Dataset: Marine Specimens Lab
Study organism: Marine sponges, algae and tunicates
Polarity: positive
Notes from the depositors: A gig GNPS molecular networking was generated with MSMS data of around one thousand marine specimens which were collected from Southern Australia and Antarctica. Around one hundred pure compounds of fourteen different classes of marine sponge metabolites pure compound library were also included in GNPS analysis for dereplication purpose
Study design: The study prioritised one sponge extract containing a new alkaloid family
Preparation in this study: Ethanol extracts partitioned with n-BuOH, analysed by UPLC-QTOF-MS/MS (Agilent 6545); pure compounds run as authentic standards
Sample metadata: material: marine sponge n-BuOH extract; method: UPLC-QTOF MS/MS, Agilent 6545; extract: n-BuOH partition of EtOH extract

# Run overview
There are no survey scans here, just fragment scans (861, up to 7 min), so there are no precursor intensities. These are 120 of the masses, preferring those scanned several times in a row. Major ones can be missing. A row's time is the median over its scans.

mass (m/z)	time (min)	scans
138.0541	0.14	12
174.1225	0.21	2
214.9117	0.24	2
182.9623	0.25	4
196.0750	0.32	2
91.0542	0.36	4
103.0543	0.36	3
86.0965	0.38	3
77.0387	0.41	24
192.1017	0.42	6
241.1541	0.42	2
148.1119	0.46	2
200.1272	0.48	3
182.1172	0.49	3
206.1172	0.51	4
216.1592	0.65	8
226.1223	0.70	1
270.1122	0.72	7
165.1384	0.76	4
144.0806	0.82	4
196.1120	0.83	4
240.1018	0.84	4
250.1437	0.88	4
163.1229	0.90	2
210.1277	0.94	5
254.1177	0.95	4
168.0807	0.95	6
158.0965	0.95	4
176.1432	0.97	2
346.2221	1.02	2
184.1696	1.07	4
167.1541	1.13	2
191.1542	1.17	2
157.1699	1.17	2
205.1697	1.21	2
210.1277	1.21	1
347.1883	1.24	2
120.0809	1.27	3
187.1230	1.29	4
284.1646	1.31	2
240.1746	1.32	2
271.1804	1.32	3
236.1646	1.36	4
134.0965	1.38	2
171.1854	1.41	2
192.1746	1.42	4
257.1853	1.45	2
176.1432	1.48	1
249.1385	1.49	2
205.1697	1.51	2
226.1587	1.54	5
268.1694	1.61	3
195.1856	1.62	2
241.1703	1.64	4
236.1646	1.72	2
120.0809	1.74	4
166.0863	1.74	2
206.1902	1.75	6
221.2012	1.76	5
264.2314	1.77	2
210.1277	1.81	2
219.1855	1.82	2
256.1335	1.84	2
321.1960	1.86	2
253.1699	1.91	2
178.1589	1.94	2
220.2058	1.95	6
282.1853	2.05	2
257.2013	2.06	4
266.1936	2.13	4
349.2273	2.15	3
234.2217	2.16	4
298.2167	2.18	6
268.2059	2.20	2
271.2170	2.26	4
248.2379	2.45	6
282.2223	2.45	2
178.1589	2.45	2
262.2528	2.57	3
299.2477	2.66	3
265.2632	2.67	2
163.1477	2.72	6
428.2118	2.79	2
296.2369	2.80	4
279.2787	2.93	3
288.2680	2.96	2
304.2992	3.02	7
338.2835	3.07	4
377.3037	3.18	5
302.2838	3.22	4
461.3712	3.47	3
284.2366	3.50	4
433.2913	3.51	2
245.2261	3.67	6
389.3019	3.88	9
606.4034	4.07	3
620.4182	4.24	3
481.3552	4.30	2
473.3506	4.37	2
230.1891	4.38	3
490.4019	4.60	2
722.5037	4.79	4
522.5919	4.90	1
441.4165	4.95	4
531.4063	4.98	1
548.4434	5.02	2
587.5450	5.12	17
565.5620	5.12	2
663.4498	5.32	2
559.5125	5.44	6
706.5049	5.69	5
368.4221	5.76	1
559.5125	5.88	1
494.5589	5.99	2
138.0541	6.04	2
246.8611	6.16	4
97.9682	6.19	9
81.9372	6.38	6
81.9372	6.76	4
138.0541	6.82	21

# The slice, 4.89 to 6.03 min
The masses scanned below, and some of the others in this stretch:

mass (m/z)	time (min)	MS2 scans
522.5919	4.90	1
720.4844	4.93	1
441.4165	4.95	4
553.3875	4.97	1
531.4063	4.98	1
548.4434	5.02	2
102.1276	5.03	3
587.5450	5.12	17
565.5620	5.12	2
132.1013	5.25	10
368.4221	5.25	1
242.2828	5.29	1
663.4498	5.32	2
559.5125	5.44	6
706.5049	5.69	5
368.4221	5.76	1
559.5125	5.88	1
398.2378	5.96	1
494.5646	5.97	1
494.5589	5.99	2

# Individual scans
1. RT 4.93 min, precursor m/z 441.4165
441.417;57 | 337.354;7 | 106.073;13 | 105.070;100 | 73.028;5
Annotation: Fragments with one fitting formula: 105.070 C8H9+. Formula candidates: C30H53N2+, score 0.16. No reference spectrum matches.

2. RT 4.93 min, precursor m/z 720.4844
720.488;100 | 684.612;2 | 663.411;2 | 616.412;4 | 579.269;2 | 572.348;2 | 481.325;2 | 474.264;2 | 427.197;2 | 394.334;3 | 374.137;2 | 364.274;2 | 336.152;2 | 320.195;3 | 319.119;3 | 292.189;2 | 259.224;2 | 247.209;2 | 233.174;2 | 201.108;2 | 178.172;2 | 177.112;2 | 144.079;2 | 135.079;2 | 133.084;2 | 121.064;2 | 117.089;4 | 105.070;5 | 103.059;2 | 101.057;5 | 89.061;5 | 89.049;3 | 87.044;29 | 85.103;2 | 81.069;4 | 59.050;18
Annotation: Ion formula probably C37H70NO12+. This spectrum alone may not be enough to confirm it.
Possible structures for C37H66O12 [M+NH4]+ (probability): CCCCCCCCCc1ccc(OCCOCCOCCOCCOCCOCCOCCOCCOCCOCCOC(C)=O)cc1 25%; none of these 75%
Assigned peaks: 59.050 C3H7O+; 81.069 C6H9+; 87.044 C4H7O2+; 105.070 C8H9+; 121.064 C8H9O+; 133.084 C6H13O3+; 135.079 C9H11O+; 177.112 C8H17O4+; 233.174 C12H25O4+; 259.224 C15H31O3+; 292.189 C17H26NO3+; 319.119 C17H19O6+; 394.334 C24H44NO3+; 720.488 C37H70NO12+ precursor

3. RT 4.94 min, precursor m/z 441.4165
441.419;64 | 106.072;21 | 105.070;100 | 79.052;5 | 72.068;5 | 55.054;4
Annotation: Fragments with one fitting formula: 105.070 C8H9+. Formula candidates: C30H53N2+, score 0.09. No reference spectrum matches.

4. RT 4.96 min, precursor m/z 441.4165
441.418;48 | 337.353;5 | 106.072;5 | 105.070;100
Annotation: Fragments with one fitting formula: 105.070 C8H9+. Formula candidates: C30H53N2+, score 0.22. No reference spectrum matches.

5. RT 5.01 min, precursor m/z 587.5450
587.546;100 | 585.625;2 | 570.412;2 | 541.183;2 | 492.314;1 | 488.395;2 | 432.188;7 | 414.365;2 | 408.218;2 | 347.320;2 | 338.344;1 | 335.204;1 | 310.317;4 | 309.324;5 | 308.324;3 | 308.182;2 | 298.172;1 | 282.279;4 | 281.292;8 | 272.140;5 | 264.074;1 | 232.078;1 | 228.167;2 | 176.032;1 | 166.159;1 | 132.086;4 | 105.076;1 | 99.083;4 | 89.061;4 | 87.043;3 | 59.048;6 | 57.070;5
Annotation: Composition C36H72N2NaO2+; not identified further. This ion alone may not settle the call.

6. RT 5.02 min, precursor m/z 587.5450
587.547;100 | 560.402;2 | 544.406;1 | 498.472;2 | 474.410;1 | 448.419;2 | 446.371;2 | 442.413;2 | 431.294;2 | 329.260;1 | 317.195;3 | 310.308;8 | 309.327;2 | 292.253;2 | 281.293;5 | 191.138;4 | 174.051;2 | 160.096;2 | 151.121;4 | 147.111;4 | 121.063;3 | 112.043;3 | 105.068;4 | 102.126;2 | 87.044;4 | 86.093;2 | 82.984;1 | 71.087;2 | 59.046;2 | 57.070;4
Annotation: Tentatively N-[2-(hexadecanoylamino)ethyl]octadecanamide, CCCCCCCCCCCCCCCCCC(=O)NCCNC(=O)CCCCCCCCCCCCCCC or a related isomer (C36H72N2O2, [M+Na]+). This ion alone may not settle the call.
Assigned peaks: 57.070 C4H9+; 87.044 C4H7O2+; 102.126 C6H16N+; 151.121 C7H16N2Na+; 281.293 C18H37N2+; 309.327 C20H41N2+; 310.308 C20H40NO+; 587.547 C36H72N2NaO2+ precursor

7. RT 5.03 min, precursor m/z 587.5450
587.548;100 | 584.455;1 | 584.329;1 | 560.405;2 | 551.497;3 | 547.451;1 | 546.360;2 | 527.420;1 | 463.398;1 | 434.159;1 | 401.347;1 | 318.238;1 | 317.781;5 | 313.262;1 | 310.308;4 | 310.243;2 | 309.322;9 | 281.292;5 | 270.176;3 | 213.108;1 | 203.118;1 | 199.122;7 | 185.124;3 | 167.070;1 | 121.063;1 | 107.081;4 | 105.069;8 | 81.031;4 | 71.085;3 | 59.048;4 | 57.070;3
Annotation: Composition C36H72N2NaO2+; not identified further. This ion alone may not settle the call.

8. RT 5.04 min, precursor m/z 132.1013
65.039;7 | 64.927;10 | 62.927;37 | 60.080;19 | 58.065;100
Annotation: Composition C6H14NO2+; not identified further. A better scan would help confirm this.
Possible structures (probability): Beta-alanine betaine, C[N+](C)(C)CCC(=O)[O-] as [M]+ 23%; Alanine betaine, CC(C(=O)[O-])[N+](C)(C)C as [M+H]+ 6%; (3-hydroxy-2-oxopropyl)-trimethylazanium, C[N+](C)(C)CC(=O)CO as [M]+ 5%; (2-methoxy-2-oxoethyl)-trimethylazanium, COC(=O)C[N+](C)(C)C as [M]+ 4%; none of these 62%
Assigned peaks: 58.065 C3H8N+ (C3H6O2 lost); 60.080 C3H10N+ (C3H4O2 lost); 65.039 C5H5+

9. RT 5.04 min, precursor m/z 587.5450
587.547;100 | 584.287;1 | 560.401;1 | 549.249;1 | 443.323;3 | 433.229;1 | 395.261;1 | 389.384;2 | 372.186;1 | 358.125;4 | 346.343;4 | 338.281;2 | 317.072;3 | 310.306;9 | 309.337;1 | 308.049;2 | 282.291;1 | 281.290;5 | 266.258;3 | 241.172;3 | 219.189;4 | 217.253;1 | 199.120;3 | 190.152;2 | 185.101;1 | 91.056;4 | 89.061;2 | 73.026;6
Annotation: Composition C36H72N2NaO2+; not identified further. This ion alone may not settle the call.

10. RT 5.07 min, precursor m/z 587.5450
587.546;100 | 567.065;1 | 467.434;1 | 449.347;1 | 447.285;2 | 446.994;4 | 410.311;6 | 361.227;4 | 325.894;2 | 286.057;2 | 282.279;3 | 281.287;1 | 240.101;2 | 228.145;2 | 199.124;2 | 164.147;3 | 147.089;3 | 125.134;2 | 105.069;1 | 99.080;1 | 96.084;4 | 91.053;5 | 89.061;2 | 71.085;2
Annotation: Composition C36H72N2NaO2+; not identified further. This ion alone may not settle the call.

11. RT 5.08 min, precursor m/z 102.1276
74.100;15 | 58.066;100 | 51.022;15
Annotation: [M+H]+ of C6H15N, probably Triethylamine, CCN(CC)CC. Class: Organonitrogen compounds.
Possible structures for C6H15N [M+H]+ (probability): Triethylamine, CCN(CC)CC 76%; none of these 24%
Assigned peaks: 58.066 C3H8N+ (C3H8 lost)

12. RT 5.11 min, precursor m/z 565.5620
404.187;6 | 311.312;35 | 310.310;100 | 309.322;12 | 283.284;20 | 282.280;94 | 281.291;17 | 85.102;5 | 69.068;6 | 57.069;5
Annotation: Comes out with scan 6, and the two masses fit one molecule, C36H72N2O2, as [M+Na]+ there and [M+H]+ here. Likely N-[2-(hexadecanoylamino)ethyl]octadecanamide, CCCCCCCCCCCCCCCCCC(=O)NCCNC(=O)CCCCCCCCCCCCCCC or a close isomer (C36H72N2O2, [M+H]+). Class: Fatty Acyls. A better scan would help confirm this.
Assigned peaks: 57.069 C4H9+; 85.102 C6H13+; 282.280 C18H36NO+; 310.310 C20H40NO+

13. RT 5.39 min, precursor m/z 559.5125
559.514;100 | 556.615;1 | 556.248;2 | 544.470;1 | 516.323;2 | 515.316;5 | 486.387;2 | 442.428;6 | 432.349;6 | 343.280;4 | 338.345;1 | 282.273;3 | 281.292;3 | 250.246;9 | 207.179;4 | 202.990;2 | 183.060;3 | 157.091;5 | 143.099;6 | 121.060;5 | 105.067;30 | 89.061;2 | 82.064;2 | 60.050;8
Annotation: Ion formula probably C34H68N2NaO2+. This ion alone may not settle the call.

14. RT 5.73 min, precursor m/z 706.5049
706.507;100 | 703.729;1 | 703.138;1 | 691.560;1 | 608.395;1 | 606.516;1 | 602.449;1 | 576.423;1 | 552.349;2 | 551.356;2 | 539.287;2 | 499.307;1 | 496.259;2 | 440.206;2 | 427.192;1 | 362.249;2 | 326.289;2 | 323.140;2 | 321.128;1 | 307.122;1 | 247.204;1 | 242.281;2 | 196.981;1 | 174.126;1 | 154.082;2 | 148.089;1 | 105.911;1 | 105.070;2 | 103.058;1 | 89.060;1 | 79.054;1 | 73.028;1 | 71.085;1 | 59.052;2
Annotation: Fragments with one fitting formula: 105.070 C8H9+, 89.060 C4H9O2+, 79.054 C6H7+, 73.028 C3H5O2+, 71.085 C5H11+. Formula: undetermined. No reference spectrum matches.

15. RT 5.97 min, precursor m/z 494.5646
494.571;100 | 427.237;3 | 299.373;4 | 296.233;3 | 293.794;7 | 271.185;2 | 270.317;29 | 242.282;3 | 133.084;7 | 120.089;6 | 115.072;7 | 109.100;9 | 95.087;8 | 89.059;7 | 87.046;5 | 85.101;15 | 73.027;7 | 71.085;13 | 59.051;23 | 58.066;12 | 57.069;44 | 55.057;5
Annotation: Fragments with one fitting formula: 95.087 C7H11+, 89.059 C4H9O2+, 85.101 C6H13+, 73.027 C3H5O2+, 71.085 C5H11+, 58.066 C3H8N+, 57.069 C4H9+. Formula: undetermined. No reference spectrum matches.

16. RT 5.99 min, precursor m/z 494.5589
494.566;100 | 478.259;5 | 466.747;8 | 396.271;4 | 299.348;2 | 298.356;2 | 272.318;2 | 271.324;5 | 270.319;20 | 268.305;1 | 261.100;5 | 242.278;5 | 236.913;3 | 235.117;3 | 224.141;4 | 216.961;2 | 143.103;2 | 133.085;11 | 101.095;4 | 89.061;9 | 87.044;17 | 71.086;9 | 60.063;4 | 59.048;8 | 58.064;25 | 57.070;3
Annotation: Fragments with one fitting formula: 87.044 C4H7O2+, 71.086 C5H11+, 59.048 C3H7O+, 58.064 C3H8N+, 57.070 C4H9+. Formula: undetermined. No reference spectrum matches.

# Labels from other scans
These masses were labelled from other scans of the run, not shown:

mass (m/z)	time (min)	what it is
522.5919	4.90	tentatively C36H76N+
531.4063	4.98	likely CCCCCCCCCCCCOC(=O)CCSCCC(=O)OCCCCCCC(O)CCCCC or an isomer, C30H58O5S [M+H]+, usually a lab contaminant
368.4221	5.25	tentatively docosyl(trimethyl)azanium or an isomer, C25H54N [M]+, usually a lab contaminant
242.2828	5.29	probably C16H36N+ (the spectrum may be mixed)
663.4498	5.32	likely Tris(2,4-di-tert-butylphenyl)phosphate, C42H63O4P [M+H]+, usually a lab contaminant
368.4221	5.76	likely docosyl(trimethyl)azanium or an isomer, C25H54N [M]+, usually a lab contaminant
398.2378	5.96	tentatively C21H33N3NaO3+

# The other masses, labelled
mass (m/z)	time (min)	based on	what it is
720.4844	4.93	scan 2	tentatively C37H70NO12+
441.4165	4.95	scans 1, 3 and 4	not assigned
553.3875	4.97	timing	probably [M+Na]+ of the molecule that gives 531.4063 (likely CCCCCCCCCCCCOC(=O)CCSCCC(=O)OCCCCCCC(O)CCCCC or an isomer), usually a lab contaminant
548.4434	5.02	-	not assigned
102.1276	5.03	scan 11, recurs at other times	likely Triethylamine, C6H15N [M+H]+, usually a lab contaminant (perhaps background, or a peak's tail)
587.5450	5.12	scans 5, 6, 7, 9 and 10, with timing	probably [M+Na]+ of the molecule that gives 565.5620 (likely N-[2-(hexadecanoylamino)ethyl]octadecanamide or an isomer), usually a lab contaminant
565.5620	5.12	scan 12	likely N-[2-(hexadecanoylamino)ethyl]octadecanamide or an isomer, C36H72N2O2 [M+H]+, usually a lab contaminant
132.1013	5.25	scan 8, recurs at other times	probably C6H14NO2+ (perhaps background, or a peak's tail)
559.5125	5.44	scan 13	tentatively C34H68N2NaO2+
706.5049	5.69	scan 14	not assigned
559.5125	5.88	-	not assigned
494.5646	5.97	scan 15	not assigned
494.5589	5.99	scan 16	not assigned

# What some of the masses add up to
- At 4.98 min, 2 masses probably come from one molecule, likely CCCCCCCCCCCCOC(=O)CCSCCC(=O)OCCCCCCC(O)CCCCC or an isomer (C30H58O5S), usually a lab contaminant: 531.4063 [M+H]+ and 553.3875 [M+Na]+.
- At 5.12 min, 2 masses probably come from one molecule, likely N-[2-(hexadecanoylamino)ethyl]octadecanamide or an isomer (C36H72N2O2), usually a lab contaminant: 565.5620 [M+H]+ and 587.5450 [M+Na]+.